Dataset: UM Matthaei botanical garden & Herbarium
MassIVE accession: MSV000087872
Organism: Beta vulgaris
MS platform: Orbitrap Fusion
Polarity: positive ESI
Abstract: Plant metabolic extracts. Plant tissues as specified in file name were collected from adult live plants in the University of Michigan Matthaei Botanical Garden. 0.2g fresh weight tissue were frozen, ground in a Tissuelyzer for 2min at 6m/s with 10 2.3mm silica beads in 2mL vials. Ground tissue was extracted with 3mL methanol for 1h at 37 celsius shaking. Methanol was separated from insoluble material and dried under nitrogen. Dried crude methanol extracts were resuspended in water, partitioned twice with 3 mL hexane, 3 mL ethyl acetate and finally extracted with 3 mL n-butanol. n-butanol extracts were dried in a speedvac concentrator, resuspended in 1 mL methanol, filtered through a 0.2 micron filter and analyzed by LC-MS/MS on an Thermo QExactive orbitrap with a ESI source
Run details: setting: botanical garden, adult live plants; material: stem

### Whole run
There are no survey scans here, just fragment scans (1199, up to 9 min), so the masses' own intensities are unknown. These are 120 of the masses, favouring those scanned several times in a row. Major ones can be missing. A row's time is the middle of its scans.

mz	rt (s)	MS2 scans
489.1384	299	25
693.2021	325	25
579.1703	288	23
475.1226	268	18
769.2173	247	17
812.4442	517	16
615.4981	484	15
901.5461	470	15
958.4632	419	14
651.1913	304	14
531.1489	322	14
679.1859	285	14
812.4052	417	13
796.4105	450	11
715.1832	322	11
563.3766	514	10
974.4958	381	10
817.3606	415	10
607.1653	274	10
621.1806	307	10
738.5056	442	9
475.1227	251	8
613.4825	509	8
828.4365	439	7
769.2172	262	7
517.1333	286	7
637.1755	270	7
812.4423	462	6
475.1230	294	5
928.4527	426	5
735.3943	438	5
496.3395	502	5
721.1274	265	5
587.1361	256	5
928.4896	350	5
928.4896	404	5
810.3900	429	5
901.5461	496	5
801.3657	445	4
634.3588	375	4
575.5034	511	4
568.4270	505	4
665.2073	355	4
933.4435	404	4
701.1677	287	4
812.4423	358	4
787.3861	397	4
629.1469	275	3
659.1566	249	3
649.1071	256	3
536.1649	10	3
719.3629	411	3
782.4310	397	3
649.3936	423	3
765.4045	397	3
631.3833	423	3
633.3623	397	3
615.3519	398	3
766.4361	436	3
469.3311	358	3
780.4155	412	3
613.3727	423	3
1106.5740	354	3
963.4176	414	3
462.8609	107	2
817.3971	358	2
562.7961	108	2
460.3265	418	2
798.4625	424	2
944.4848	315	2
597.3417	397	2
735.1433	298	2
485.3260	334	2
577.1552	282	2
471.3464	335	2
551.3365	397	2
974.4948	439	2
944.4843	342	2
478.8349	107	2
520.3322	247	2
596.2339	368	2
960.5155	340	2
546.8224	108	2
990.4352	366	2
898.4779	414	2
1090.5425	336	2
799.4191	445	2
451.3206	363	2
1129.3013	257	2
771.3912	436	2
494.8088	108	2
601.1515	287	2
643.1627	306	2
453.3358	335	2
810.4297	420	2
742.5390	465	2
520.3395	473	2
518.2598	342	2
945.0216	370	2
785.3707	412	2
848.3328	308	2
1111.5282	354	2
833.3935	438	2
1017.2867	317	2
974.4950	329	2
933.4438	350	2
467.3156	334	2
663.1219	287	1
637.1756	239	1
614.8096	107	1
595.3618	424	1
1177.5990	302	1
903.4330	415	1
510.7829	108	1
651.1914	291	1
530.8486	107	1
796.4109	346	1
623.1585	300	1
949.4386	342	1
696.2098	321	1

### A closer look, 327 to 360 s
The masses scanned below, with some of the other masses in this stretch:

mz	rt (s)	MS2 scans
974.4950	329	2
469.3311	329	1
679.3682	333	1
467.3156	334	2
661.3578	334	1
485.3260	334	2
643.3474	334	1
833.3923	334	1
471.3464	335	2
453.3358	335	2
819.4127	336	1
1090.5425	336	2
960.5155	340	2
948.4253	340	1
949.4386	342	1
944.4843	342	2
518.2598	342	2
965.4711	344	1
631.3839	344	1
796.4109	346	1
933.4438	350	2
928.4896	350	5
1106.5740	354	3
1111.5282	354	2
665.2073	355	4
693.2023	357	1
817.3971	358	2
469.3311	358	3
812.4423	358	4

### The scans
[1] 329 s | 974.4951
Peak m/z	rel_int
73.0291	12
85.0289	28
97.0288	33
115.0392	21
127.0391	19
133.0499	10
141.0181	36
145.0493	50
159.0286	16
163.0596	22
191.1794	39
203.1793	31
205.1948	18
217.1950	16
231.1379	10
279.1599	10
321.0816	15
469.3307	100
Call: C47H76NO20+; most likely C47H72O20 as [M+NH4]+. No structure assigned. Confidence 0.99.
Annotated peaks:
73.0291 C3H5O2+
85.0289 C4H5O2+
97.0288 C5H5O2+
115.0392 C5H7O3+
127.0391 C6H7O3+
133.0499 C5H9O4+
141.0181 C6H5O4+
145.0493 C6H9O4+
159.0286 C6H7O5+
163.0596 C6H11O5+
191.1794 C14H23+
203.1793 C15H23+
205.1948 C15H25+
217.1950 C16H25+
231.1379 C15H19O2+
279.1599 C16H23O4+
321.0816 C12H17O10+
469.3307 C30H45O4+

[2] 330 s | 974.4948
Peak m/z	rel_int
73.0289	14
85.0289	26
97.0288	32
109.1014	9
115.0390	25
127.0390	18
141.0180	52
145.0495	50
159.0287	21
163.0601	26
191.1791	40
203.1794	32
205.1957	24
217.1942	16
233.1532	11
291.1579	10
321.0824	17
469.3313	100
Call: C47H76NO20+; most likely C47H72O20 as [M+NH4]+. No structure assigned. Confidence 0.99.
Annotated peaks:
73.0289 C3H5O2+
85.0289 C4H5O2+
97.0288 C5H5O2+
109.1014 C8H13+
115.0390 C5H7O3+
127.0390 C6H7O3+
141.0180 C6H5O4+
145.0495 C6H9O4+
159.0287 C6H7O5+
163.0601 C6H11O5+
191.1791 C14H23+
203.1794 C15H23+
205.1957 C15H25+
217.1942 C16H25+
233.1532 C15H21O2+
291.1579 C17H23O4+
321.0824 C12H17O10+
469.3313 C30H45O4+

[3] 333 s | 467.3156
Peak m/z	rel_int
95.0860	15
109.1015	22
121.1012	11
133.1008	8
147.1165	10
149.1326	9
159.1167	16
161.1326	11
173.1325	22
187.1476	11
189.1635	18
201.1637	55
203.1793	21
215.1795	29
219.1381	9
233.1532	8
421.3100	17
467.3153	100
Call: Ion formula C30H43O4+; adduct and structure open. Confidence 1.00. Likely class: Prenol lipids.
Annotated peaks:
95.0860 C7H11+
109.1015 C8H13+
121.1012 C9H13+
133.1008 C10H13+
147.1165 C11H15+
149.1326 C11H17+
159.1167 C12H15+
161.1326 C12H17+
173.1325 C13H17+
187.1476 C14H19+
189.1635 C14H21+
201.1637 C15H21+
203.1793 C15H23+
215.1795 C16H23+
219.1381 C14H19O2+
233.1532 C15H21O2+
421.3100 C29H41O2+ (CH2O2 lost)
467.3153 C30H43O4+ precursor

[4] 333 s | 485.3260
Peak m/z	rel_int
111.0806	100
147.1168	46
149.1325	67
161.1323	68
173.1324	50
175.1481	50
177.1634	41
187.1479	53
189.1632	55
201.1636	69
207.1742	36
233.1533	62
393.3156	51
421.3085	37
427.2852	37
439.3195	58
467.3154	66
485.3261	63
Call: Ion formula C30H45O5+; adduct and structure open. Confidence 1.00.
Annotated peaks:
111.0806 C7H11O+
147.1168 C11H15+
149.1325 C11H17+
161.1323 C12H17+
173.1324 C13H17+
175.1481 C13H19+
177.1634 C13H21+
187.1479 C14H19+
189.1632 C14H21+
201.1636 C15H21+
207.1742 C14H23O+
233.1533 C15H21O2+
393.3156 C28H41O+ (C2H4O4 lost)
421.3085 C29H41O2+ (CH2O2 + H2O lost)
427.2852 C27H39O4+ (C3H6O lost)
439.3195 C29H43O3+ (CH2O2 lost)
467.3154 C30H43O4+ (H2O lost)
485.3261 C30H45O5+ precursor

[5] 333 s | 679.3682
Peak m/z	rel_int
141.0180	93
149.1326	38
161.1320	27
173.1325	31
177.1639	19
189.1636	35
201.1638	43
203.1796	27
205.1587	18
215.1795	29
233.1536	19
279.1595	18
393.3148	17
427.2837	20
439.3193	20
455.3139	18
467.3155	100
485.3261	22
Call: C36H55O12+; most likely C36H54O12 as [M+H]+. No structure assigned. Confidence 0.97.
Annotated peaks:
141.0180 C6H5O4+
149.1326 C11H17+
161.1320 C12H17+
173.1325 C13H17+
177.1639 C13H21+
189.1636 C14H21+
201.1638 C15H21+
203.1796 C15H23+
205.1587 C14H21O+
215.1795 C16H23+
233.1536 C15H21O2+
279.1595 C16H23O4+
393.3148 C28H41O+
427.2837 C27H39O4+
439.3193 C29H43O3+
455.3139 C29H43O4+
467.3155 C30H43O4+
485.3261 C30H45O5+ (C6H10O7 lost)

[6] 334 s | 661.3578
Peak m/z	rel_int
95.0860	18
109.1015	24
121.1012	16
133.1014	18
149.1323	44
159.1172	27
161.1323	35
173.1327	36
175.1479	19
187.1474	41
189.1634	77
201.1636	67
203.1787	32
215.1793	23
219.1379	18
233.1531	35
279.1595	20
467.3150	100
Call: Comes out with scan 5, and the two masses fit one molecule, C36H54O12, as [M+H]+ there and [M+H-H2O]+ here. The ion is then C36H53O11+.
Annotated peaks:
95.0860 C7H11+
109.1015 C8H13+
121.1012 C9H13+
133.1014 C10H13+
149.1323 C11H17+
159.1172 C12H15+
161.1323 C12H17+
173.1327 C13H17+
175.1479 C13H19+
187.1474 C14H19+
189.1634 C14H21+
201.1636 C15H21+
203.1787 C15H23+
215.1793 C16H23+
219.1379 C14H19O2+
233.1531 C15H21O2+
279.1595 C16H23O4+
467.3150 C30H43O4+ (C6H10O7 lost)

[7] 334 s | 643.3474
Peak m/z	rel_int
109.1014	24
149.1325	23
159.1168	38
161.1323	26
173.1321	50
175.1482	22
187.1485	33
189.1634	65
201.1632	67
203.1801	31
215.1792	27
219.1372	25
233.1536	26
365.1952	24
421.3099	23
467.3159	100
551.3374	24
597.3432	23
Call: Elutes with scan 5, and together they fit one molecule, C36H54O12, as [M+H]+ there and [M+H-2H2O]+ here. The ion is then C36H51O10+.
Annotated peaks:
109.1014 C8H13+
149.1325 C11H17+
159.1168 C12H15+
161.1323 C12H17+
173.1321 C13H17+
175.1482 C13H19+
187.1485 C14H19+
189.1634 C14H21+
201.1632 C15H21+
203.1801 C15H23+
215.1792 C16H23+
219.1372 C14H19O2+
233.1536 C15H21O2+
365.1952 C20H29O6+
421.3099 C29H41O2+
467.3159 C30H43O4+ (C6H8O6 lost)
551.3374 C34H47O6+ (C2H4O4 lost)
597.3432 C35H49O8+ (CH2O2 lost)

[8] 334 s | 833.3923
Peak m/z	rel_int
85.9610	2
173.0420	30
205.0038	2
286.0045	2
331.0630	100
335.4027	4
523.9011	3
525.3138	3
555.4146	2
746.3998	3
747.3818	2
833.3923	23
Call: Tentative composition C41H62NaO16+. A better scan would help confirm this. Confidence 0.78.
Annotated peaks:
173.0420 C5H10NaO5+
331.0630 C11H16NaO10+
833.3923 C41H62NaO16+ precursor

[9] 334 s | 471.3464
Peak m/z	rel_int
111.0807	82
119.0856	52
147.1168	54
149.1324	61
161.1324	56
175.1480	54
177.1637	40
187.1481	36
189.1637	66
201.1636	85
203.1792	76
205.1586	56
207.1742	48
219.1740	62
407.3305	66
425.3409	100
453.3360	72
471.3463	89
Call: Ion formula C30H47O4+; adduct and structure open. Confidence 1.00.
Annotated peaks:
111.0807 C7H11O+
119.0856 C9H11+
147.1168 C11H15+
149.1324 C11H17+
161.1324 C12H17+
175.1480 C13H19+
177.1637 C13H21+
187.1481 C14H19+
189.1637 C14H21+
201.1636 C15H21+
203.1792 C15H23+
205.1586 C14H21O+
207.1742 C14H23O+
219.1740 C15H23O+
407.3305 C29H43O+ (CH2O2 + H2O lost)
425.3409 C29H45O2+ (CH2O2 lost)
453.3360 C30H45O3+ (H2O lost)
471.3463 C30H47O4+ precursor

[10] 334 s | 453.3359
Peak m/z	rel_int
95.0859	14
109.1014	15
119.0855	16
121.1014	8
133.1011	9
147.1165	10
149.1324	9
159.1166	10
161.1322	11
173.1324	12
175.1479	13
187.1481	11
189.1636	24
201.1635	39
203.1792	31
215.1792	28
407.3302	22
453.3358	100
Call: Ion formula C30H45O3+; adduct and structure open. Confidence 1.00.
Annotated peaks:
95.0859 C7H11+
109.1014 C8H13+
119.0855 C9H11+
121.1014 C9H13+
133.1011 C10H13+
147.1165 C11H15+
149.1324 C11H17+
159.1166 C12H15+
161.1322 C12H17+
173.1324 C13H17+
175.1479 C13H19+
187.1481 C14H19+
189.1636 C14H21+
201.1635 C15H21+
203.1792 C15H23+
215.1792 C16H23+
407.3302 C29H43O+ (CH2O2 lost)
453.3358 C30H45O3+ precursor

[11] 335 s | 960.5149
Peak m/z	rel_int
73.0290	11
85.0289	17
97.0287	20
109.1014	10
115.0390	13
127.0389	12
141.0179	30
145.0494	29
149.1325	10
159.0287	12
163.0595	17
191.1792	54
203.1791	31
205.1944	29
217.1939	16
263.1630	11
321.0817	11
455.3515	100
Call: C47H78NO19+; most likely C47H74O19 as [M+NH4]+. No structure assigned. Confidence 0.98.
Chance of each structure for C47H74O19 [M+NH4]+:
0.14 CC1(C)C=C2C3CCC4C5(C)CCC(OC6OC(C(=O)O)C(O)C(OC7OCC(O)C(O)C7O)C6OC6OC(CO)C(O)C(O)C6O)C(C)(C)C5CCC4(C)C3(C)CCC2(C(=O)O)C(O)C1
0.07 CC1(C)CCC2(C(=O)O)C(O)CC3(C)C(=CCC4C5(C)CCC(OC6OC(C(=O)O)C(O)C(OC7OCC(O)C(O)C7O)C6OC6OC(CO)C(O)C(O)C6O)C(C)(C)C5CCC43C)C2C1 (in silico)
0.06 CC1(C)CCC2(C(=O)OC3OC(CO)C(O)C(O)C3O)C(O)CC3(C)C(=CCC4C5(C)CCC(OC6OC(C(=O)O)C(OC7OCC(O)C(O)C7O)C(O)C6O)C(C)(C)C5CCC43C)C2C1
0.03 CC1(C)CCC2(C(=O)O)CCC3(C)C(=CCC4C5(C)CCC(OC6OC(C(=O)O)C(O)C(O)C6OC6OC(CO)C(O)C(O)C6OC6OCC(O)C(O)C6O)C(C)(CO)C5CCC43C)C2C1
0.70 other
Annotated peaks:
73.0290 C3H5O2+
85.0289 C4H5O2+
97.0287 C5H5O2+
109.1014 C8H13+
115.0390 C5H7O3+
127.0389 C6H7O3+
141.0179 C6H5O4+
145.0494 C6H9O4+
149.1325 C11H17+
159.0287 C6H7O5+
163.0595 C6H11O5+
191.1792 C14H23+
203.1791 C15H23+
205.1944 C15H25+
321.0817 C12H17O10+
455.3515 C30H47O3+

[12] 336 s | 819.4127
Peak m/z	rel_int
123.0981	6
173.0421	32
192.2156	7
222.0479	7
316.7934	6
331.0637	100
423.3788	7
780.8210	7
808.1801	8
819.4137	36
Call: Tentative composition C41H64NaO15+. Confidence 0.85.
Chance of each structure for C41H64O15 [M+Na]+:
0.12 CC1(C)CCC2(C(=O)O)C(O)CC3(C)C(=CCC4C5(C)CCC(OC6OC(C(=O)O)C(OC7OCC(O)C(O)C7O)C(O)C6O)C(C)(CO)C5CCC43C)C2C1
0.88 other
Annotated peaks:
173.0421 C5H10NaO5+
331.0637 C11H16NaO10+
819.4137 C41H64NaO15+ precursor

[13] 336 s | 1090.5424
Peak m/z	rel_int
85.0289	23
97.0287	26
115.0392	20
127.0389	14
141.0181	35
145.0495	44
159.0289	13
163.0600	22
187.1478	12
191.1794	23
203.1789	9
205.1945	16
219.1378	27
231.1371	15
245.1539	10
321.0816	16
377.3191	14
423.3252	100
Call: C52H84NO23+; most likely C52H80O23 as [M+NH4]+. No structure assigned. Confidence 1.00.
Annotated peaks:
85.0289 C4H5O2+
97.0287 C5H5O2+
115.0392 C5H7O3+
127.0389 C6H7O3+
141.0181 C6H5O4+
145.0495 C6H9O4+
159.0289 C6H7O5+
163.0600 C6H11O5+
187.1478 C14H19+
191.1794 C14H23+
203.1789 C15H23+
205.1945 C15H25+
219.1378 C14H19O2+
231.1371 C15H19O2+
245.1539 C16H21O2+
321.0816 C12H17O10+
377.3191 C28H41+
423.3252 C29H43O2+

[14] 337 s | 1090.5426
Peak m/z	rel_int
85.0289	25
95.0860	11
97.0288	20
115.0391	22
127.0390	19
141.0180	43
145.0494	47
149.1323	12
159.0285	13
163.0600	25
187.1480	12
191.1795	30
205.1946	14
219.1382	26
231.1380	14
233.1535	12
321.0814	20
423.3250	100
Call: C52H84NO23+; most likely C52H80O23 as [M+NH4]+. No structure assigned. Confidence 1.00.
Annotated peaks:
85.0289 C4H5O2+
95.0860 C7H11+
97.0288 C5H5O2+
115.0391 C5H7O3+
127.0390 C6H7O3+
141.0180 C6H5O4+
145.0494 C6H9O4+
149.1323 C11H17+
159.0285 C6H7O5+
163.0600 C6H11O5+
187.1480 C14H19+
191.1795 C14H23+
205.1946 C15H25+
219.1382 C14H19O2+
231.1380 C15H19O2+
233.1535 C15H21O2+
321.0814 C12H17O10+
423.3250 C29H43O2+

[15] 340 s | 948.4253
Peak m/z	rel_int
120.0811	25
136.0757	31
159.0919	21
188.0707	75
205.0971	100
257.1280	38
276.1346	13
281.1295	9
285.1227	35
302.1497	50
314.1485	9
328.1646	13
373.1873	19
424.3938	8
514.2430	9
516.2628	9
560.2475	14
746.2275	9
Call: Tentative composition C49H58N9O11+. Confidence 0.72.
Annotated peaks:
120.0811 C8H10N+
136.0757 C8H10NO+
159.0919 C10H11N2+
188.0707 C11H10NO2+
205.0971 C11H13N2O2+
257.1280 C15H17N2O2+
276.1346 C14H18N3O3+
281.1295 C17H17N2O2+
285.1227 C16H17N2O3+
302.1497 C16H20N3O3+
314.1485 C13H16N9O+

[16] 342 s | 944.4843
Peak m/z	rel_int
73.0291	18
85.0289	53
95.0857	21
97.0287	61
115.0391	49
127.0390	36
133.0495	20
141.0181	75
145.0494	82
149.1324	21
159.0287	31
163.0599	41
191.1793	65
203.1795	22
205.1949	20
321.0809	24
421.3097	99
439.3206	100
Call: C46H74NO19+; most likely C46H70O19 as [M+NH4]+. No structure assigned. Confidence 0.99.
Annotated peaks:
73.0291 C3H5O2+
85.0289 C4H5O2+
95.0857 C7H11+
97.0287 C5H5O2+
115.0391 C5H7O3+
127.0390 C6H7O3+
133.0495 C5H9O4+
141.0181 C6H5O4+
145.0494 C6H9O4+
149.1324 C11H17+
159.0287 C6H7O5+
163.0599 C6H11O5+
191.1793 C14H23+
203.1795 C15H23+
205.1949 C15H25+
321.0809 C12H17O10+
421.3097 C29H41O2+
439.3206 C29H43O3+

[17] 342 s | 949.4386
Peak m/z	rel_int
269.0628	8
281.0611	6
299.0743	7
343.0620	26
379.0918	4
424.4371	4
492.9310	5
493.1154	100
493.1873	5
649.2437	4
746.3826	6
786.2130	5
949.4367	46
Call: Elutes with scan 16, and together they fit one molecule, C46H70O19, as [M+NH4]+ there and [M+Na]+ here. That would make the ion C46H70NaO19+.
Annotated peaks:
269.0628 C10H14NaO7+
299.0743 C11H16NaO8+
343.0620 C21H11O5+
949.4367 C46H70NaO19+ precursor

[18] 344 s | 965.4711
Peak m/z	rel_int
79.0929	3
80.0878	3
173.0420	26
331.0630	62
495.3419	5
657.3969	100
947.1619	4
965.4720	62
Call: Elutes with scan 11, and the two masses fit one molecule, C47H74O19, as [M+NH4]+ there and [M+Na]+ here. [M+Na]+ of C47H74O19; a weak lead is CC1(C)CCC2(C(=O)OC3OC(CO)C(O)C(O)C3O)CCC3(C)C(=CCC4C5(C)CCC(OC6OC(C(=O)O)C(O)C(OC7OCC(O)C(O)C7O)C6O)C(C)(CO)C5CCC43C)C2C1 or something close to it. Confidence 0.52.
Annotated peaks:
173.0420 C5H10NaO5+
331.0630 C11H16NaO10+
965.4720 C47H74NaO19+ precursor

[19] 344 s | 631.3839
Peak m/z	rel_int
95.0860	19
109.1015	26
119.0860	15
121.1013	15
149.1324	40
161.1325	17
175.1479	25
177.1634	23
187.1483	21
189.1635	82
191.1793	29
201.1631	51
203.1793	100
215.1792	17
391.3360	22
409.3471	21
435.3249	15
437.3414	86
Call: [M+H-H2O]+ of C36H56O10; a weak lead is CC1(C)CCC2(C(=O)O)CCC3(C)C(=CCC4C5(C)CCC(OC6OC(C(=O)O)C(O)C(O)C6O)C(C)(CO)C5CCC43C)C2C1 or something close to it. Confidence 0.58.
Chance of each structure for C36H56O10 [M+H-H2O]+:
0.27 CC1(C)CCC2(C(=O)O)CCC3(C)C(=CCC4C5(C)CCC(OC6OC(C(=O)O)C(O)C(O)C6O)C(C)(CO)C5CCC43C)C2C1
0.73 other
Annotated peaks:
95.0860 C7H11+
109.1015 C8H13+
119.0860 C9H11+
121.1013 C9H13+
149.1324 C11H17+
161.1325 C12H17+
175.1479 C13H19+
177.1634 C13H21+
187.1483 C14H19+
189.1635 C14H21+
191.1793 C14H23+
201.1631 C15H21+
203.1793 C15H23+
215.1792 C16H23+
391.3360 C29H43+
409.3471 C29H45O+
435.3249 C30H43O2+ (C6H12O7 lost)
437.3414 C30H45O2+ (C6H10O7 lost)

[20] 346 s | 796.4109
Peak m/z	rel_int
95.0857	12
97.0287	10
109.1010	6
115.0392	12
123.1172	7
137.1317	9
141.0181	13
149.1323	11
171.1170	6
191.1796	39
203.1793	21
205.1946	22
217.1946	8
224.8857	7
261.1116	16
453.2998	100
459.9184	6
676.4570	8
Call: By mass alone: 171.1170 C13H15+, 149.1323 C11H17+, 123.1172 C9H15+, 115.0392 C5H7O3+, 109.1010 C8H13+, 97.0287 C5H5O2+, 95.0857 C7H11+.

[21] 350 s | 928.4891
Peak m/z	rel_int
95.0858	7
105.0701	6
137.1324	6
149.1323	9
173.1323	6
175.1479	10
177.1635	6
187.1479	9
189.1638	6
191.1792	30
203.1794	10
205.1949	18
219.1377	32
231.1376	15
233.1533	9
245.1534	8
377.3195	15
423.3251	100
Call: C46H74NO18+; most likely C46H70O18 as [M+NH4]+. No structure assigned. Confidence 0.99.
Annotated peaks:
95.0858 C7H11+
105.0701 C8H9+
137.1324 C10H17+
149.1323 C11H17+
173.1323 C13H17+
175.1479 C13H19+
177.1635 C13H21+
187.1479 C14H19+
189.1638 C14H21+
191.1792 C14H23+
203.1794 C15H23+
205.1949 C15H25+
219.1377 C14H19O2+
231.1376 C15H19O2+
233.1533 C15H21O2+
245.1534 C16H21O2+
377.3195 C28H41+
423.3251 C29H43O2+

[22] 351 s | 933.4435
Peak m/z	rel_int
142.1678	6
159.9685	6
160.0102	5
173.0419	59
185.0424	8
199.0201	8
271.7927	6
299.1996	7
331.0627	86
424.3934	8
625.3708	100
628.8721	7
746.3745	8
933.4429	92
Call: Appears at about the same time as scan 21, and together they fit one molecule, C46H70O18, as [M+NH4]+ there and [M+Na]+ here. That would make the ion C46H70NaO18+.
Annotated peaks:
173.0419 C5H10NaO5+
185.0424 C6H10NaO5+
331.0627 C11H16NaO10+
625.3708 C35H54NaO8+
933.4429 C46H70NaO18+ precursor

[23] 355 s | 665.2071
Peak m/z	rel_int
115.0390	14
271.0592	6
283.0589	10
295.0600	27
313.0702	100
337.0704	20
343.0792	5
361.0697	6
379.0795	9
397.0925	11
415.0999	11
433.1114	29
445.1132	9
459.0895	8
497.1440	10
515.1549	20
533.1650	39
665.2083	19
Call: C31H37O16+; most likely C31H36O16 as [M+H]+. No structure assigned. Confidence 1.00. Likely class: Flavonoids.
Annotated peaks:
115.0390 C5H7O3+
271.0592 C15H11O5+
283.0589 C16H11O5+
295.0600 C17H11O5+
313.0702 C17H13O6+
337.0704 C19H13O6+
361.0697 C21H13O6+
397.0925 C21H17O8+
433.1114 C21H21O10+
445.1132 C22H21O10+
497.1440 C26H25O10+ (C5H12O6 lost)
515.1549 C26H27O11+ (C5H10O5 lost)
533.1650 C26H29O12+ (C5H8O4 lost)
665.2083 C31H37O16+ precursor

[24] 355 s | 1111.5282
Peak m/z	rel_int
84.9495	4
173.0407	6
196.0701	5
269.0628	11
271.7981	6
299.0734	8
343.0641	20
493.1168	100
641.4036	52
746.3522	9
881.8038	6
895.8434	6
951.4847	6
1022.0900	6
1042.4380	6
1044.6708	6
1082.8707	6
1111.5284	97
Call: C53H84NaO23+; most likely C53H84O23 as [M+Na]+. No structure assigned. Confidence 0.96. Likely class: Prenol lipids.
Chance of each structure for C53H84O23 [M+Na]+:
0.13 CC1(C)CCC2(C(=O)OC3OC(CO)C(O)C(O)C3O)CCC3(C)C(=CCC4C5(C)CCC(OC6OC(C(=O)O)C(O)C(OC7OC(CO)C(O)C(O)C7O)C6OC6OC(CO)C(O)C6O)C(C)(C)C5CCC43C)C2C1
0.10 CC1(C)CCC2(C(=O)OC3OC(CO)C(O)C(O)C3O)CCC3(C)C(=CCC4C5(C)CCC(OC6OC(C(=O)O)C(O)C(OC7OCC(O)C(O)C7O)C6OC6OC(CO)C(O)C(O)C6O)C(C)(C)C5CCC43C)C2C1
0.04 CC1(C)CCC2(C(=O)OC3OC(CO)C(O)C(O)C3O)CCC3(C)C(=CCC4C5(C)CCC(OC6OC(C(=O)O)C(O)C(O)C6OC6OC(CO)C(O)C(O)C6OC6OCC(O)C(O)C6O)C(C)(C)C5CCC43C)C2C1
0.03 Kalopanax-Saponin F, CC1(C)CCC2(C(=O)OC3OC(CO)C(O)C(O)C3O)CCC3(C)C(=CCC4C5(C)CCC(OC6OC(C(=O)O)C(O)C(OC7OC(CO)C(O)C(O)C7O)C6OC6OCC(O)C(O)C6O)C(C)(C)C5CCC43C)C2C1
0.03 Stipuleanoside r2, CC1(C)CCC2(C(=O)OC3OC(CO)C(O)C(O)C3O)CCC3(C)C(=CCC4C5(C)CCC(OC6OC(C(=O)O)C(OC7OC(CO)C(O)C7O)C(OC7OC(CO)C(O)C(O)C7O)C6O)C(C)(C)C5CCC43C)C2C1
0.67 other
Annotated peaks:
269.0628 C10H14NaO7+
299.0734 C11H16NaO8+
343.0641 C12H16NaO10+
951.4847 C45H75O21+ (C8H9NaO2 lost)
1111.5284 C53H84NaO23+ precursor

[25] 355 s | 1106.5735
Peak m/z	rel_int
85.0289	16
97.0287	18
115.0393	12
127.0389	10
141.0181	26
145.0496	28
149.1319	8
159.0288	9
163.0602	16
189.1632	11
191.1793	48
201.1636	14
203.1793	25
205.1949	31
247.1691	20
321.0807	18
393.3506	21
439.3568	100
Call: Appears at about the same time as scan 24, and the two masses fit one molecule, C53H84O23, as [M+Na]+ there and [M+NH4]+ here. The ion is then C53H88NO23+.
Chance of each structure for C53H84O23 [M+NH4]+:
0.07 CC1(C)CCC2(C(=O)OC3OC(CO)C(O)C(O)C3O)CCC3(C)C(=CCC4C5(C)CCC(OC6OC(C(=O)O)C(O)C(OC7OC(CO)C(O)C(O)C7O)C6OC6OC(CO)C(O)C6O)C(C)(C)C5CCC43C)C2C1
0.05 Kalopanax-Saponin F, CC1(C)CCC2(C(=O)OC3OC(CO)C(O)C(O)C3O)CCC3(C)C(=CCC4C5(C)CCC(OC6OC(C(=O)O)C(O)C(OC7OC(CO)C(O)C(O)C7O)C6OC6OCC(O)C(O)C6O)C(C)(C)C5CCC43C)C2C1
0.04 Tarasaponin IV, CC1(C)CCC2(C(=O)OC3OC(CO)C(O)C(O)C3O)CCC3(C)C(=CCC4C5(C)CCC(OC6OC(C(=O)O)C(OC7OC(CO)C(O)C7O)C(O)C6OC6OC(CO)C(O)C(O)C6O)C(C)(C)C5CCC43C)C2C1
0.84 other
Annotated peaks:
85.0289 C4H5O2+
97.0287 C5H5O2+
115.0393 C5H7O3+
127.0389 C6H7O3+
141.0181 C6H5O4+
145.0496 C6H9O4+
149.1319 C11H17+
159.0288 C6H7O5+
163.0602 C6H11O5+
189.1632 C14H21+
191.1793 C14H23+
201.1636 C15H21+
203.1793 C15H23+
205.1949 C15H25+
247.1691 C16H23O2+
321.0807 C12H17O10+
393.3506 C29H45+
439.3568 C30H47O2+

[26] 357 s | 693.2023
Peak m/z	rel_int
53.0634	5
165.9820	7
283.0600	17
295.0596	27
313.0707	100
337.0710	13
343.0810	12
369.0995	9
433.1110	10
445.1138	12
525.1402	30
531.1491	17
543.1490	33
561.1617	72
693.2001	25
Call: C32H37O17+; most likely C32H36O17 as [M+H]+. No structure assigned. Confidence 0.85.
Annotated peaks:
283.0600 C16H11O5+
295.0596 C17H11O5+
313.0707 C17H13O6+
337.0710 C19H13O6+
343.0810 C18H15O7+
445.1138 C22H21O10+
525.1402 C27H25O11+ (C5H12O6 lost)
531.1491 C26H27O12+ (C6H10O5 lost)
543.1490 C27H27O12+ (C5H10O5 lost)
561.1617 C27H29O13+ (C5H8O4 lost)
693.2001 C32H37O17+ precursor

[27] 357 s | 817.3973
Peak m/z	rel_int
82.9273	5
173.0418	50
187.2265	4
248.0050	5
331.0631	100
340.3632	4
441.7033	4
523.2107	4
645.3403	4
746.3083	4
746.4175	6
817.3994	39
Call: Tentative composition C41H62NaO15+. Confidence 0.82.
Annotated peaks:
173.0418 C5H10NaO5+
331.0631 C11H16NaO10+
817.3994 C41H62NaO15+ precursor

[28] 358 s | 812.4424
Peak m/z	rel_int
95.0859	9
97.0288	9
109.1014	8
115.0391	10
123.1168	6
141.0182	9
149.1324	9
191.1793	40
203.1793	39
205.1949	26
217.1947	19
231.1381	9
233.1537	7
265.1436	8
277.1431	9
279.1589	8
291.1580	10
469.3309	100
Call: C41H66NO15+; most likely C41H62O15 as [M+NH4]+. No structure assigned. Confidence 0.99.
Annotated peaks:
95.0859 C7H11+
97.0288 C5H5O2+
109.1014 C8H13+
115.0391 C5H7O3+
123.1168 C9H15+
141.0182 C6H5O4+
149.1324 C11H17+
191.1793 C14H23+
203.1793 C15H23+
205.1949 C15H25+
217.1947 C16H25+
231.1381 C15H19O2+
233.1537 C15H21O2+
265.1436 C15H21O4+
277.1431 C16H21O4+
279.1589 C16H23O4+
291.1580 C17H23O4+
469.3309 C30H45O4+

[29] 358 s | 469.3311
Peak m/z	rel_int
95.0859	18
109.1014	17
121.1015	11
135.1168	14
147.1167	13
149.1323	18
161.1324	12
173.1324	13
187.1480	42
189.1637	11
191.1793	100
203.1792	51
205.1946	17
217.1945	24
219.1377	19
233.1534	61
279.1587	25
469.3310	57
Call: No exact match. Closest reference: 3-O-acetyl-11-hydroxy-beta-boswellic acid, CC(=O)OC1CCC2(C)C(CCC3(C)C2C(O)C=C2C4C(C)C(C)CCC4(C)CCC23C)C1(C)C(=O)O ([M+H-H2O]+ 497.3625), shifted by -28.0313 (-C2H4). That gives C30H45O4+. Treat the relationship as a lead only.
Annotated peaks:
95.0859 C7H11+
109.1014 C8H13+
121.1015 C9H13+
135.1168 C10H15+
147.1167 C11H15+
149.1323 C11H17+
161.1324 C12H17+
173.1324 C13H17+
187.1480 C14H19+
189.1637 C14H21+
191.1793 C14H23+
203.1792 C15H23+
205.1946 C15H25+
217.1945 C16H25+
219.1377 C14H19O2+
233.1534 C15H21O2+
469.3310 C30H45O4+ precursor

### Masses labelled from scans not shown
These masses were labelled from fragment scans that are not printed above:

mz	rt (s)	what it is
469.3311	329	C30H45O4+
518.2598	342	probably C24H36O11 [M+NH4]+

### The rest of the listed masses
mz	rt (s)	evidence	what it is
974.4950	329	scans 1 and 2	probably C47H72O20 [M+NH4]+
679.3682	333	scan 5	probably C36H54O12 [M+H]+
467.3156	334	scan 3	C30H43O4+
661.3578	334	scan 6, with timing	probably [M+H-H2O]+ of the molecule that gives 679.3682 (C36H54O12)
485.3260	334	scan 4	C30H45O5+
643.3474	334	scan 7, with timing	probably [M+H-2H2O]+ of the molecule that gives 679.3682 (C36H54O12)
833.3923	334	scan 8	tentatively C41H62NaO16+
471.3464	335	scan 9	C30H47O4+
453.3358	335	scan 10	C30H45O3+
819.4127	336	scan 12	tentatively C41H64NaO15+
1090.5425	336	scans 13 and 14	probably C52H80O23 [M+NH4]+
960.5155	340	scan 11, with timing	probably [M+NH4]+ of the molecule that gives 965.4711 (C47H74O19)
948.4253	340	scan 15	tentatively C49H58N9O11+
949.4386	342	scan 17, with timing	probably [M+Na]+ of the molecule that gives 944.4843 (C46H70O19)
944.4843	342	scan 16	probably C46H70O19 [M+NH4]+
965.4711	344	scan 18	tentatively CC1(C)CCC2(C(=O)OC3OC(CO)C(O)C(O)C3O)CCC3(C)C(=CCC4C5(C)CCC(OC6OC(C(=O)O)C(O)C(OC7OCC(O)C(O)C7O)C6O)C(C)(CO)C5CCC43C)C2C1 or an isomer, C47H74O19 [M+Na]+
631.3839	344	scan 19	tentatively CC1(C)CCC2(C(=O)O)CCC3(C)C(=CCC4C5(C)CCC(OC6OC(C(=O)O)C(O)C(O)C6O)C(C)(CO)C5CCC43C)C2C1 or an isomer, C36H56O10 [M+H-H2O]+
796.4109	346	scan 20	unassigned
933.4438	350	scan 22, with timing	probably [M+Na]+ of the molecule that gives 928.4896 (C46H70O18)
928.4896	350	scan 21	probably C46H70O18 [M+NH4]+
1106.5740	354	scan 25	probably C53H84O23 [M+NH4]+
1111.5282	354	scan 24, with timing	probably [M+Na]+ of the molecule that gives 1106.5740 (C53H84O23)
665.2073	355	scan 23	probably C31H36O16 [M+H]+
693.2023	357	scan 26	probably C32H36O17 [M+H]+
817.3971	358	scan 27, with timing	probably [M+Na]+ of the molecule that gives 812.4423 (C41H62O15)
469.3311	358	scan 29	C30H45O4+
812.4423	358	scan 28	probably C41H62O15 [M+NH4]+

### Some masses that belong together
- At 333 s, 3 masses probably come from one molecule, C36H54O12: 679.3682 [M+H]+, 661.3578 [M+H-H2O]+ and 643.3474 [M+H-2H2O]+.
- At 342 s, 2 masses probably come from one molecule, C46H70O19: 944.4843 [M+NH4]+ and 949.4386 [M+Na]+.
- At 344 s, 2 masses probably come from one molecule, tentatively CC1(C)CCC2(C(=O)OC3OC(CO)C(O)C(O)C3O)CCC3(C)C(=CCC4C5(C)CCC(OC6OC(C(=O)O)C(O)C(OC7OCC(O)C(O)C7O)C6O)C(C)(CO)C5CCC43C)C2C1 or an isomer (C47H74O19): 965.4711 [M+Na]+ and 960.5155 [M+NH4]+.
- At 350 s, 2 masses probably come from one molecule, C46H70O18: 928.4896 [M+NH4]+ and 933.4438 [M+Na]+.
- At 354 s, 2 masses probably come from one molecule, C53H84O23: 1106.5740 [M+NH4]+ and 1111.5282 [M+Na]+.
- At 358 s, 2 masses probably come from one molecule, C41H62O15: 812.4423 [M+NH4]+ and 817.3971 [M+Na]+.